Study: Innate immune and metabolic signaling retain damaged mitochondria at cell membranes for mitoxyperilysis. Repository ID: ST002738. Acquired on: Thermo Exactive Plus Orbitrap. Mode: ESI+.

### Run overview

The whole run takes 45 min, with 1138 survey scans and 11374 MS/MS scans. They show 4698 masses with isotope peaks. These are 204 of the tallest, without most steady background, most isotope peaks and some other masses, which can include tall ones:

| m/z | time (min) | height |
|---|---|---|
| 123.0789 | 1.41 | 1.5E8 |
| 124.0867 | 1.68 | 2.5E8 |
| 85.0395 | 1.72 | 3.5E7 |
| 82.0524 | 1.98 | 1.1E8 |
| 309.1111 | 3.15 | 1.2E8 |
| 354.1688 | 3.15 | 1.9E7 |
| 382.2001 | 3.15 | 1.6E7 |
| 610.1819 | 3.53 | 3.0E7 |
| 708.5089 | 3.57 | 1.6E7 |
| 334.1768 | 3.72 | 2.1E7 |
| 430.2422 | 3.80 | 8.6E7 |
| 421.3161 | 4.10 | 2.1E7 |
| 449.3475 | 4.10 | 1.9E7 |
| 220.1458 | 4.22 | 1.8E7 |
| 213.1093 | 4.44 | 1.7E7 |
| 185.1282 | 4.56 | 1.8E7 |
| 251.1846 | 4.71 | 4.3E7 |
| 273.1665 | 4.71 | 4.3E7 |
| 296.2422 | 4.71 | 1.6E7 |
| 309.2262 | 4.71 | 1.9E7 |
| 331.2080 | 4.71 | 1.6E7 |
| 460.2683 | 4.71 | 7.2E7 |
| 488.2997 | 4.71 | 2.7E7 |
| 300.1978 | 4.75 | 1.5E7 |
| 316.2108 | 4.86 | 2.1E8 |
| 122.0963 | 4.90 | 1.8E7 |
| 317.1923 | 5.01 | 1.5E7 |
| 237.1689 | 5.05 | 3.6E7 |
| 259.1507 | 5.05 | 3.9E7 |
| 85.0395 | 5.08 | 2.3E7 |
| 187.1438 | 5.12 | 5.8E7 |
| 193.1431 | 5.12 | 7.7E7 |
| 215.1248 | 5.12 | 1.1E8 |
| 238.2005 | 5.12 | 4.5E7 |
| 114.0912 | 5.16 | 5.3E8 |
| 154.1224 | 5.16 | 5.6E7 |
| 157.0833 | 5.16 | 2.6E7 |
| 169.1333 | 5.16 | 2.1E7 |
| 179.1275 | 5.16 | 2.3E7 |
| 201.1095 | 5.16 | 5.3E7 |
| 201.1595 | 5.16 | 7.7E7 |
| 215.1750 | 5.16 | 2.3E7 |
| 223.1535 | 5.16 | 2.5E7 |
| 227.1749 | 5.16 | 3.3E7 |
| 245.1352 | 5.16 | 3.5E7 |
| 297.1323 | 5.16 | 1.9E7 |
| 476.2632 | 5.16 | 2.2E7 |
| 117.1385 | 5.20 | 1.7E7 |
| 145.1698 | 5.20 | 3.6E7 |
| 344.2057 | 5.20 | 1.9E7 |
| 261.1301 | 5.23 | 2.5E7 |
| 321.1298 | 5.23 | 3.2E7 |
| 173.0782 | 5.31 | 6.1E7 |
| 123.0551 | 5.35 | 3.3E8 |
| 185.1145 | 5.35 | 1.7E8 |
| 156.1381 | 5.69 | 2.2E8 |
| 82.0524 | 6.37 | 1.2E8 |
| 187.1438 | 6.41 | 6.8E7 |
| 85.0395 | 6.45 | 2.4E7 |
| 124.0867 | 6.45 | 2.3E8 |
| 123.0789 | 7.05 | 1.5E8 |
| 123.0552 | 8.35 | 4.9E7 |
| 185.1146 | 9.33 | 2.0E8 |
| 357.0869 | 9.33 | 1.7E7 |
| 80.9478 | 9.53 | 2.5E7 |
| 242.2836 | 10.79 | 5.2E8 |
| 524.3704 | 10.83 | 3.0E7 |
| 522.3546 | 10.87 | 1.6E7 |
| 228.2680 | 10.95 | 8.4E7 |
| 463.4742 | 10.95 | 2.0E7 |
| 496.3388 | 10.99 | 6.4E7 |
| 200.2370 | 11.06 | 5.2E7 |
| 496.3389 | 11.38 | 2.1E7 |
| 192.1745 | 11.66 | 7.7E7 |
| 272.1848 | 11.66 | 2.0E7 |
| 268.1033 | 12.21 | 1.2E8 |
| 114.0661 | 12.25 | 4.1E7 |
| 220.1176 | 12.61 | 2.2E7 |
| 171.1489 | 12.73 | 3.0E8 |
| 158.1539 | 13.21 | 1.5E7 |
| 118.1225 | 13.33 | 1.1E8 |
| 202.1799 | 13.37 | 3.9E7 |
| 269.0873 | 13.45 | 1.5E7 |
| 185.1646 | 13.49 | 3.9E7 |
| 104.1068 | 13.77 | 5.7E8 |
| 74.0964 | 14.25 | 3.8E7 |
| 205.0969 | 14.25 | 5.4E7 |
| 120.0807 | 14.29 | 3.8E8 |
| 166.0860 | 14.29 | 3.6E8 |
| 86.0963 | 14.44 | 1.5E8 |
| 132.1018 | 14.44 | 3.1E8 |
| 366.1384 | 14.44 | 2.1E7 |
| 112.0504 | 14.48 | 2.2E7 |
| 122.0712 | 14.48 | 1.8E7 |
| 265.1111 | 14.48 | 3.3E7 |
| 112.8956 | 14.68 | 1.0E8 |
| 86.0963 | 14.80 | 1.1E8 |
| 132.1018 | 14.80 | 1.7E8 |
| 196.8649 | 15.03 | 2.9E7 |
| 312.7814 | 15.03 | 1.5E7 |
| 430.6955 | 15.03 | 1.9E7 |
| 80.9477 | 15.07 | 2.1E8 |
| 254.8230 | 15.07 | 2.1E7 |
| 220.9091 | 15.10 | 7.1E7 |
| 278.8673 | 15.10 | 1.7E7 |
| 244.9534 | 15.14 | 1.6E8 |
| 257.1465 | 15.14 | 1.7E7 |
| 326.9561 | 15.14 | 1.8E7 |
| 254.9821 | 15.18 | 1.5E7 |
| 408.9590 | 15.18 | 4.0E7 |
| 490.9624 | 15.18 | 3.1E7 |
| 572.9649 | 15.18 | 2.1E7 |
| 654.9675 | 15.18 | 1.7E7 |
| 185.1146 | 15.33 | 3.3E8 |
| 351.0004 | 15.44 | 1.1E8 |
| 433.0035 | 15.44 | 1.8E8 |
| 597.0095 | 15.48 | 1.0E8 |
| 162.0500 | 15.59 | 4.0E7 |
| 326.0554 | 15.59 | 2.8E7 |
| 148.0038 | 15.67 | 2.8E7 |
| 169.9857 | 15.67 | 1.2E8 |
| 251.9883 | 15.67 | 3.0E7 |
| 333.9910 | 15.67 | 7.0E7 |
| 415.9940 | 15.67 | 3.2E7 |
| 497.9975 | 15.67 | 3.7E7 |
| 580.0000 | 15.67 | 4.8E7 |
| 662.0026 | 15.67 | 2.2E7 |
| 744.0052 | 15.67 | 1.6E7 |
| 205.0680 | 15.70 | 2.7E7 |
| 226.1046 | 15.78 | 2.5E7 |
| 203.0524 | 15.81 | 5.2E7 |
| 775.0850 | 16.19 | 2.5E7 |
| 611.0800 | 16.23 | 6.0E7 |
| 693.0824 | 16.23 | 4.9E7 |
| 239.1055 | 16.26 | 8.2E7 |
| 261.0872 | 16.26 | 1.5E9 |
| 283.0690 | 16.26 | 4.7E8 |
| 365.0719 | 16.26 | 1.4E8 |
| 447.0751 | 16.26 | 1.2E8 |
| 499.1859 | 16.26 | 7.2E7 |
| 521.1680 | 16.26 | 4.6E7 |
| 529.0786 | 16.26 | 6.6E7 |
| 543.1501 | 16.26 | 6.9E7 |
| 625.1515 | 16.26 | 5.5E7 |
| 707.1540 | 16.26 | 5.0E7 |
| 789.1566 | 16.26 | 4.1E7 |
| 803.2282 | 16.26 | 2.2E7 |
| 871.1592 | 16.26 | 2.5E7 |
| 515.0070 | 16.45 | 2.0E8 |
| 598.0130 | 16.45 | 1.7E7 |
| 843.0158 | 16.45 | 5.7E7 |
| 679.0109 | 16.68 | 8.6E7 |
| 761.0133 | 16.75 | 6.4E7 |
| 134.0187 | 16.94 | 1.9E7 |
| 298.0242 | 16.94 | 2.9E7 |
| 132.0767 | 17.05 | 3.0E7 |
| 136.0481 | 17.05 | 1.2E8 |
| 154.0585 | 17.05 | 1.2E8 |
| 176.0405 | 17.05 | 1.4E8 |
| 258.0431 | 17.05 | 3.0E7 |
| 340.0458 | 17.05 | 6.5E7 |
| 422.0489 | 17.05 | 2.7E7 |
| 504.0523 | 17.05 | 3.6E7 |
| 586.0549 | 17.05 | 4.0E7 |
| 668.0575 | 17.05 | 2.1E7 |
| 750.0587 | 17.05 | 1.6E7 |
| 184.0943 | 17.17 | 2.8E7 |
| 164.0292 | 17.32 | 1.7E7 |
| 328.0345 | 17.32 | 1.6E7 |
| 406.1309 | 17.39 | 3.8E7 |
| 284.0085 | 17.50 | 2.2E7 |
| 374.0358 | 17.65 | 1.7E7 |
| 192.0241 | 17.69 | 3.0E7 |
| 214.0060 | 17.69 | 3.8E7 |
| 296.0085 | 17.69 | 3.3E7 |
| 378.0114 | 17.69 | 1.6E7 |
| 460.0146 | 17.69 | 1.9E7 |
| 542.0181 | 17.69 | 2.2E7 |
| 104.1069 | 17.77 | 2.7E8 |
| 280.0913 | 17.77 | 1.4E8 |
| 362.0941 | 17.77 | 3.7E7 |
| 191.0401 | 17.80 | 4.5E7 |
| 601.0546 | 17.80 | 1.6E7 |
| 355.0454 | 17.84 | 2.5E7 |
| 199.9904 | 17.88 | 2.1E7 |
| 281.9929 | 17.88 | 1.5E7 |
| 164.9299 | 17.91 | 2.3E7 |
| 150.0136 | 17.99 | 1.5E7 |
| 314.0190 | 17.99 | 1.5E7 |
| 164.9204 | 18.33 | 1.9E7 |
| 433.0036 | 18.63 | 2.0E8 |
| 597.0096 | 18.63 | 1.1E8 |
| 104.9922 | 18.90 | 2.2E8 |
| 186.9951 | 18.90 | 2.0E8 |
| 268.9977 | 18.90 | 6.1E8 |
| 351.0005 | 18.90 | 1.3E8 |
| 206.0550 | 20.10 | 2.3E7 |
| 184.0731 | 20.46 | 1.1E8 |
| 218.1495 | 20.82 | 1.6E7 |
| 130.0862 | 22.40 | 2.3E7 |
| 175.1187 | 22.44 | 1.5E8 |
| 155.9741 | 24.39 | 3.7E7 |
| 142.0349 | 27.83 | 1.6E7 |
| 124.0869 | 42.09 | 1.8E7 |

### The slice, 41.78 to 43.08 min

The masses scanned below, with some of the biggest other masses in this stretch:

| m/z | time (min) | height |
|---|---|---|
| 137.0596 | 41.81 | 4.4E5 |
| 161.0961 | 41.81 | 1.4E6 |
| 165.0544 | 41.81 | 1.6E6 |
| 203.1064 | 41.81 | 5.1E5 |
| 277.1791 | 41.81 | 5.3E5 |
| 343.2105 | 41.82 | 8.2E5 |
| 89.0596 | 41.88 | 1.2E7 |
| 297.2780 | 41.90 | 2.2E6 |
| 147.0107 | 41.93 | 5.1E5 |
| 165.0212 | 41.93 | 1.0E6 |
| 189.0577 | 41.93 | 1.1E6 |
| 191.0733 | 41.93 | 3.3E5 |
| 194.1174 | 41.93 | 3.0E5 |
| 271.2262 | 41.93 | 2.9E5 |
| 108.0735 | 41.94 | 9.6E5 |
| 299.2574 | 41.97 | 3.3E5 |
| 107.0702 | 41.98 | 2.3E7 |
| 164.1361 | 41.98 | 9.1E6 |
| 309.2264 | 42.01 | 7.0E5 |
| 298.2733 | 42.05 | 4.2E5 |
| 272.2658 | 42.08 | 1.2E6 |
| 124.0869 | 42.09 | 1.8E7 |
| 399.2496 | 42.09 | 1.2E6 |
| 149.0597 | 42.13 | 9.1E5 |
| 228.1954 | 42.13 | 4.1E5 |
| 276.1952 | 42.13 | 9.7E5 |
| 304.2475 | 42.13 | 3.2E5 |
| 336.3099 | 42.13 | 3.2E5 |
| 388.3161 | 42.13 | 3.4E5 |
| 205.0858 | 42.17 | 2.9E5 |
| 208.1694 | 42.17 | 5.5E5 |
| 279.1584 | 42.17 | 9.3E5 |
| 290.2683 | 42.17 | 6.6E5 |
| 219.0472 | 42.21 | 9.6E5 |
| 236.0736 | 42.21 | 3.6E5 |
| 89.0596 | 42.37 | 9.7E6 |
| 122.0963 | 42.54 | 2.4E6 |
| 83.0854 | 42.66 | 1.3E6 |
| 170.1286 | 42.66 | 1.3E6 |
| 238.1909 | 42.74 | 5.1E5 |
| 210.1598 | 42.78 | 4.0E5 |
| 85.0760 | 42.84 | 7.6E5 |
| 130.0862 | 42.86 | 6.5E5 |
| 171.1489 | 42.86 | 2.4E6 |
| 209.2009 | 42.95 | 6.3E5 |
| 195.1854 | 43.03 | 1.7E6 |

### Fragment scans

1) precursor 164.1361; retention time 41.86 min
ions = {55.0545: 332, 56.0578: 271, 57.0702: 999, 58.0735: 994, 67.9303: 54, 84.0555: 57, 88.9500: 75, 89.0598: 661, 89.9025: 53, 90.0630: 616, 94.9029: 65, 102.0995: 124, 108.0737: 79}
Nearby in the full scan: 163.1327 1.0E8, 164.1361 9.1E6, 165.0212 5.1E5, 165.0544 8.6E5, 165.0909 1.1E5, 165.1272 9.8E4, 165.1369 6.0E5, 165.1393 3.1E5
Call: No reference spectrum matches. Formula: undetermined.

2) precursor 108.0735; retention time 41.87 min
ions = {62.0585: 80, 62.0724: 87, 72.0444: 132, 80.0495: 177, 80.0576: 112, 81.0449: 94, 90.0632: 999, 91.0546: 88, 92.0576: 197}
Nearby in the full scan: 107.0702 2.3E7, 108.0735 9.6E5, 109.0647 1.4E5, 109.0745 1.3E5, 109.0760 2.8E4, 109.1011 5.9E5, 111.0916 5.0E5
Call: Ion formula probably C4H11O3+. What was isolated is the M+1 isotope of that ion.

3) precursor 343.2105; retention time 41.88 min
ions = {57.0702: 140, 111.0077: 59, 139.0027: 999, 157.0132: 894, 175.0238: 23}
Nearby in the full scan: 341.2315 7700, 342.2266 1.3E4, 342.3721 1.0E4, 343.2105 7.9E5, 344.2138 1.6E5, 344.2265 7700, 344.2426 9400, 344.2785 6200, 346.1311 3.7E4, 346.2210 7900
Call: [M+H]+ of C18H30O6; a weak lead is tributyl (Z)-prop-1-ene-1,2,3-tricarboxylate, CCCCOC(=O)C=C(CC(=O)OCCCC)C(=O)OCCCC or something close to it. Estimated probability 0.53.
Peak formulas, by exact mass:
m/z 157.0132 C6H5O5+
m/z 111.0077 C5H3O3+
m/z 57.0702 C4H9+

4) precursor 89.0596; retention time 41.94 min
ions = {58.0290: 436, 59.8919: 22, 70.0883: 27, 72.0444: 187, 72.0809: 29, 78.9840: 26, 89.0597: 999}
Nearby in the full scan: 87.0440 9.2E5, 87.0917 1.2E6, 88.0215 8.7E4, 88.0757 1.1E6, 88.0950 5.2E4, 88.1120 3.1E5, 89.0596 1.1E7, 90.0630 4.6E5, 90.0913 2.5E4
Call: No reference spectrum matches. Formula: undetermined. Small ions: 58.0290 C2H4NO+.

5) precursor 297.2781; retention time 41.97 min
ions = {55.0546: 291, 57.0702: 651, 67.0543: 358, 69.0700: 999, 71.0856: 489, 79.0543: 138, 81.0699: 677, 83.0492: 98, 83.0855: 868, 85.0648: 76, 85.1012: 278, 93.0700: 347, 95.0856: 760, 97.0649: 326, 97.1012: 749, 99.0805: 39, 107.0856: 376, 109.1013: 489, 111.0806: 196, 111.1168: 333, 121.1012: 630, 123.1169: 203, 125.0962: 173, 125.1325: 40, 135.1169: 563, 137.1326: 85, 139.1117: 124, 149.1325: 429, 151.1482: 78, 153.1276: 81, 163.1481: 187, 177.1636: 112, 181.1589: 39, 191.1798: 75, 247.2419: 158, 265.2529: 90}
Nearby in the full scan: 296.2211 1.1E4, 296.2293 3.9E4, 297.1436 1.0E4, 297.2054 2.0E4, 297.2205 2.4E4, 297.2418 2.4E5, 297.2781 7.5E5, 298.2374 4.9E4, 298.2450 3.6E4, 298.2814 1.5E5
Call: A weak lead: FA 18:1 methyl ester, C19H36O2, [M+H]+. Estimated probability 0.65.
Peak formulas, by exact mass:
m/z 265.2529 C18H33O+
m/z 247.2419 C18H31+
m/z 163.1481 C12H19+
m/z 153.1276 C10H17O+
m/z 151.1482 C11H19+
m/z 149.1325 C11H17+
m/z 139.1117 C9H15O+
m/z 137.1326 C10H17+
m/z 135.1169 C10H15+
m/z 125.0962 C8H13O+
m/z 123.1169 C9H15+
m/z 121.1012 C9H13+
m/z 111.1168 C8H15+
m/z 111.0806 C7H11O+
m/z 109.1013 C8H13+
m/z 107.0856 C8H11+
m/z 97.1012 C7H13+
m/z 97.0649 C6H9O+
m/z 95.0856 C7H11+
m/z 93.0700 C7H9+
m/z 85.1012 C6H13+
m/z 85.0648 C5H9O+
m/z 83.0855 C6H11+
m/z 83.0492 C5H7O+
m/z 81.0699 C6H9+
m/z 79.0543 C6H7+
m/z 71.0856 C5H11+
m/z 69.0700 C5H9+
m/z 67.0543 C5H7+
m/z 57.0702 C4H9+
m/z 55.0546 C4H7+

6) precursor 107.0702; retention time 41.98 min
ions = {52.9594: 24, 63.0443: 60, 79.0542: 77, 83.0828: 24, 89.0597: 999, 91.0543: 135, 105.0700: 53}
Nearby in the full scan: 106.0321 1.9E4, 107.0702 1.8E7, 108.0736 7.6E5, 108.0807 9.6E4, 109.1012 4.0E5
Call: [M+H]+ of C4H10O3, probably Diethylene glycol, OCCOCCO. Estimated probability 0.71. Class: Organooxygen compounds.
Peak formulas, by exact mass:
m/z 89.0597 C4H9O2+
m/z 63.0443 C2H7O2+
Chance of each structure for C4H10O3 [M+H]+:
Diethylene glycol, OCCOCCO, p=71%
other, p=29%

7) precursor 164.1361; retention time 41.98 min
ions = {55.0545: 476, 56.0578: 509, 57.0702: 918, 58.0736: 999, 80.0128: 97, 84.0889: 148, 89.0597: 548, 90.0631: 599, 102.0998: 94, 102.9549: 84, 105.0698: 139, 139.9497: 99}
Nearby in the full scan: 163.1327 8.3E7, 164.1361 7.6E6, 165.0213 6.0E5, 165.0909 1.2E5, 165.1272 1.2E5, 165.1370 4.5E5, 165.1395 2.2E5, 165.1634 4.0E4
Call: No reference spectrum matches. Formula: undetermined.

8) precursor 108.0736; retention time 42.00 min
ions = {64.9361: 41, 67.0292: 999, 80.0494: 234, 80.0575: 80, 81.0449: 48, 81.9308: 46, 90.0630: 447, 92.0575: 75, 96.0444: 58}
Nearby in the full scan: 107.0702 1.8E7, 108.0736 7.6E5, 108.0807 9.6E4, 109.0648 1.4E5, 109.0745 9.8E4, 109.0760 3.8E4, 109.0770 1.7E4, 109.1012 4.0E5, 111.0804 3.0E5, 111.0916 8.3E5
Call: Ion formula probably C4H11O3+. What was isolated is the M+1 isotope of that ion.

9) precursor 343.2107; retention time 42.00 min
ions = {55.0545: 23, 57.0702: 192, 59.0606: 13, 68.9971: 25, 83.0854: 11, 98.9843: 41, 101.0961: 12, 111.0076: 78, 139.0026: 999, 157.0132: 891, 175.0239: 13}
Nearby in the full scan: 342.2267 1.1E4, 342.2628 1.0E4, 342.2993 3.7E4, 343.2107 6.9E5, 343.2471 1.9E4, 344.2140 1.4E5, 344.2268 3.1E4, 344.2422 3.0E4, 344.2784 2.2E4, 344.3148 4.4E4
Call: [M+H]+ of C18H30O6; a weak lead is tributyl (Z)-prop-1-ene-1,2,3-tricarboxylate, CCCCOC(=O)C=C(CC(=O)OCCCC)C(=O)OCCCC or something close to it. Estimated probability 0.53.
Peak formulas, by exact mass:
m/z 157.0132 C6H5O5+
m/z 111.0076 C5H3O3+
m/z 57.0702 C4H9+

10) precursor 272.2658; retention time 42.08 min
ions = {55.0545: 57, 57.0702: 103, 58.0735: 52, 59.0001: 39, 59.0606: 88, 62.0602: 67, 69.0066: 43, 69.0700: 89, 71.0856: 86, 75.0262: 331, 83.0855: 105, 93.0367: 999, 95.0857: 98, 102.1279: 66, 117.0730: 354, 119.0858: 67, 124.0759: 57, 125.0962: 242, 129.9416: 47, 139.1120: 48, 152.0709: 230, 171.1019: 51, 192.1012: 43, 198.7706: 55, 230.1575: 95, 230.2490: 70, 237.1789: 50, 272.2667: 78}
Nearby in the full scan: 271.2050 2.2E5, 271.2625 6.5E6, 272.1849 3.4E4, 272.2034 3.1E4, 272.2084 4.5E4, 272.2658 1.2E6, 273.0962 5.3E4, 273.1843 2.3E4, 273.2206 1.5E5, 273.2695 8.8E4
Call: Ion formula C17H35O2+; adduct and structure open. What was isolated is the M+1 isotope of that ion.

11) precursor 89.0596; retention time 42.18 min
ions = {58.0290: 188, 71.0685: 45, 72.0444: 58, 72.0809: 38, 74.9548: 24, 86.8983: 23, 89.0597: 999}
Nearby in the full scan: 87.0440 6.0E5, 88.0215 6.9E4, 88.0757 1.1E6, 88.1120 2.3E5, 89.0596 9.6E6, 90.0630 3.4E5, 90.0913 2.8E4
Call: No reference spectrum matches. Formula: undetermined. Small ions: 58.0290 C2H4NO+.

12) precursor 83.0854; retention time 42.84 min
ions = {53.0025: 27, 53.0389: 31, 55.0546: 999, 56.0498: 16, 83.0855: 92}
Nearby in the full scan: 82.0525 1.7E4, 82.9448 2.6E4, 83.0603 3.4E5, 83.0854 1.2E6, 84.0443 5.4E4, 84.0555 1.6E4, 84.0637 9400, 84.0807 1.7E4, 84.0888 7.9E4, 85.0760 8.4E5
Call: Ion formula C6H11+; adduct and structure open. Estimated probability 0.99.
Peak formulas, by exact mass:
m/z 83.0855 precursor
m/z 55.0546 C4H7+

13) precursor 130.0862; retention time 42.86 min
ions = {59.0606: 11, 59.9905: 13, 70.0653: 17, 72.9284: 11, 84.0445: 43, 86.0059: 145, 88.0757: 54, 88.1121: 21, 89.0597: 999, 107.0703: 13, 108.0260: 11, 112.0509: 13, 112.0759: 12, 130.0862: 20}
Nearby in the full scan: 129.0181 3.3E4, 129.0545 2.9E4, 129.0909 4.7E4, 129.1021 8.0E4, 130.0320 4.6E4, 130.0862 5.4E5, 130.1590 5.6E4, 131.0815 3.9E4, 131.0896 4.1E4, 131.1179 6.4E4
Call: Ion formula C6H12NO2+; adduct and structure open. Estimated probability 0.98.
Peak formulas, by exact mass:
m/z 130.0862 precursor
m/z 89.0597 C4H9O2+
m/z 88.0757 C4H10NO+
m/z 84.0445 C4H6NO+

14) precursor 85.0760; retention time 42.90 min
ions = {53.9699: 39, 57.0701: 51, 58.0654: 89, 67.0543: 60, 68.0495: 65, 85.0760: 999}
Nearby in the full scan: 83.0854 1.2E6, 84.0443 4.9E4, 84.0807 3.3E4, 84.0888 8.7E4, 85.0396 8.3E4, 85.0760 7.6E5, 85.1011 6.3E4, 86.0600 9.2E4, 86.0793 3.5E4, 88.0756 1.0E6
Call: Likely formula C4H8N2 ([M+H]+, ion C4H9N2+). Estimated probability 0.93.
Peak formulas, by exact mass:
m/z 85.0760 precursor
m/z 68.0495 C4H6N+
m/z 58.0654 C3H8N+
Chance of each structure for C4H8N2 [M+H]+:
4-aminobutanenitrile, N#CCCCN, p=11%
other, p=89%

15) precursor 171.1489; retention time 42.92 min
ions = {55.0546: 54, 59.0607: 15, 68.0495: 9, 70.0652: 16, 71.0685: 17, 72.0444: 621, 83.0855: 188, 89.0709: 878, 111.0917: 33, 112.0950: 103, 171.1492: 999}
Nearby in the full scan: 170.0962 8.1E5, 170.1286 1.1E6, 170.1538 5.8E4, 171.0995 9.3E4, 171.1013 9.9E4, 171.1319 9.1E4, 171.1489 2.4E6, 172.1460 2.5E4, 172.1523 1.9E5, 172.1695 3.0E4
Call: Likely formula C9H18N2O ([M+H]+, ion C9H19N2O+). Estimated probability 0.91.
Peak formulas, by exact mass:
m/z 171.1492 precursor
m/z 89.0709 C3H9N2O+
m/z 83.0855 C6H11+
m/z 72.0444 C3H6NO+
m/z 55.0546 C4H7+
Chance of each structure for C9H18N2O [M+H]+:
3-Cyclohexyl-1,1-dimethylurea, CN(C)C(=O)NC1CCCCC1, p=28%
other, p=72%

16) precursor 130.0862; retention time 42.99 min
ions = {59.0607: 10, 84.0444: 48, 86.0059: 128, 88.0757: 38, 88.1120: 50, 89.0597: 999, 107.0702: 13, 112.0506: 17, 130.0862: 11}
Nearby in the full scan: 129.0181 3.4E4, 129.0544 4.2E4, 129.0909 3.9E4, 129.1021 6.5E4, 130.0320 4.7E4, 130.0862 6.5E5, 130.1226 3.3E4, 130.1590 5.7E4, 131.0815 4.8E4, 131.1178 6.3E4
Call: Ion formula C6H12NO2+; adduct and structure open. Estimated probability 0.98.
Peak formulas, by exact mass:
m/z 130.0862 precursor
m/z 89.0597 C4H9O2+
m/z 84.0444 C4H6NO+

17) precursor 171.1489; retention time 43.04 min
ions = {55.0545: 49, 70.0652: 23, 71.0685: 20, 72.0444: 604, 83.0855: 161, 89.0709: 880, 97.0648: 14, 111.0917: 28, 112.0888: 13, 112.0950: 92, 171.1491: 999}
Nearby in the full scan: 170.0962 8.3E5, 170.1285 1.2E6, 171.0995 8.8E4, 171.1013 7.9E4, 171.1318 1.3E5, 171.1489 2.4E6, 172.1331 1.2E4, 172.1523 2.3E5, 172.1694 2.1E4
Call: Likely formula C9H18N2O ([M+H]+, ion C9H19N2O+). Estimated probability 0.91.
Peak formulas, by exact mass:
m/z 171.1491 precursor
m/z 89.0709 C3H9N2O+
m/z 83.0855 C6H11+
m/z 72.0444 C3H6NO+
m/z 55.0545 C4H7+
Chance of each structure for C9H18N2O [M+H]+:
3-Cyclohexyl-1,1-dimethylurea, CN(C)C(=O)NC1CCCCC1, p=28%
other, p=72%

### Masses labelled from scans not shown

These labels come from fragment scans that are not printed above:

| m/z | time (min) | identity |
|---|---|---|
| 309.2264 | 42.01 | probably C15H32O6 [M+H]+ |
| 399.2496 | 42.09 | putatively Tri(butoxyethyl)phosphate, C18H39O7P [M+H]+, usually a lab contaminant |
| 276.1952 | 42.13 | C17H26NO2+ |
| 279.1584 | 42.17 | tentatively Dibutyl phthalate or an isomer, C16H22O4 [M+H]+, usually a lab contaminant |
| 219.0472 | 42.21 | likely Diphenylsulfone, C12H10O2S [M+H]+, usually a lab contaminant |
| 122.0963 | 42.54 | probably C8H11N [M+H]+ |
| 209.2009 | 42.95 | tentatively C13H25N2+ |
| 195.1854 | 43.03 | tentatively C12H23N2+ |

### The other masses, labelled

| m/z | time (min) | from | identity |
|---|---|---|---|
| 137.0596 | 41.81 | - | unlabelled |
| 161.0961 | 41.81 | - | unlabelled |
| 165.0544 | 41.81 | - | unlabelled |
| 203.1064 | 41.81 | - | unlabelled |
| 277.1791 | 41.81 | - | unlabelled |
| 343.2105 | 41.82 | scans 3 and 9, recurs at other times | tentatively tributyl (Z)-prop-1-ene-1,2,3-tricarboxylate or an isomer, C18H30O6 [M+H]+, usually a lab contaminant (perhaps background, or a peak's tail) |
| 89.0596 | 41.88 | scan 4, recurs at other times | unlabelled (perhaps background, or a peak's tail) |
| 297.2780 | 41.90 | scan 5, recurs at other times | tentatively FA 18:1 methyl ester, C19H36O2 [M+H]+ (perhaps background, or a peak's tail) |
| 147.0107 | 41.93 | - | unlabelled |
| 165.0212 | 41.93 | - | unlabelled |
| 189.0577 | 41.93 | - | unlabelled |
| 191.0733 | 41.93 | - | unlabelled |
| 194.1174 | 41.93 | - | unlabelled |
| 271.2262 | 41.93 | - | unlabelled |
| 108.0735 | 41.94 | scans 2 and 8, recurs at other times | perhaps an isotope peak of C4H11O3+ (perhaps background, or a peak's tail) |
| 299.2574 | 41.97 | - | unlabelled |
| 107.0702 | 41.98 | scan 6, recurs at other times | likely Diethylene glycol, C4H10O3 [M+H]+, usually a lab contaminant (perhaps background, or a peak's tail) |
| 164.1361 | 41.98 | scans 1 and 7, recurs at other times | unlabelled (perhaps background, or a peak's tail) |
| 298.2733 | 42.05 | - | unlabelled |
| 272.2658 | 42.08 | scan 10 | perhaps an isotope peak of C17H35O2+ |
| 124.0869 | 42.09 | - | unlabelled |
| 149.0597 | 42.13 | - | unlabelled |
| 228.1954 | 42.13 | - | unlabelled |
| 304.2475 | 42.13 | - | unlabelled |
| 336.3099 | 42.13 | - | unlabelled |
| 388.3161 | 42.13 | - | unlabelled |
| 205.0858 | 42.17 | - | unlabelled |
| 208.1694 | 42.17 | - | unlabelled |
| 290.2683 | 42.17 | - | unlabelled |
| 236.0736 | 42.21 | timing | probably [M+NH4]+ of the molecule that gives 219.0472 (likely Diphenylsulfone), usually a lab contaminant |
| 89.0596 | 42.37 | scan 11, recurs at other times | unlabelled (perhaps background, or a peak's tail) |
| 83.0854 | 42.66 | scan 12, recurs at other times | C6H11+ (perhaps background, or a peak's tail) |
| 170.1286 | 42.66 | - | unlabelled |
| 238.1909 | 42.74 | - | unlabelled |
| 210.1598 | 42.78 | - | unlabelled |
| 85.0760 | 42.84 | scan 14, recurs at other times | probably C4H8N2 [M+H]+ (perhaps background, or a peak's tail) |
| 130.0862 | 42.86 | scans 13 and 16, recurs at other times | C6H12NO2+ (perhaps background, or a peak's tail) |
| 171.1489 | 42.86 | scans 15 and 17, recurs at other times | probably C9H18N2O [M+H]+ (perhaps background, or a peak's tail) |

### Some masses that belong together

- At 42.21 min, 2 masses probably come from one molecule, likely Diphenylsulfone (C12H10O2S), usually a lab contaminant: 219.0472 [M+H]+ and 236.0736 [M+NH4]+.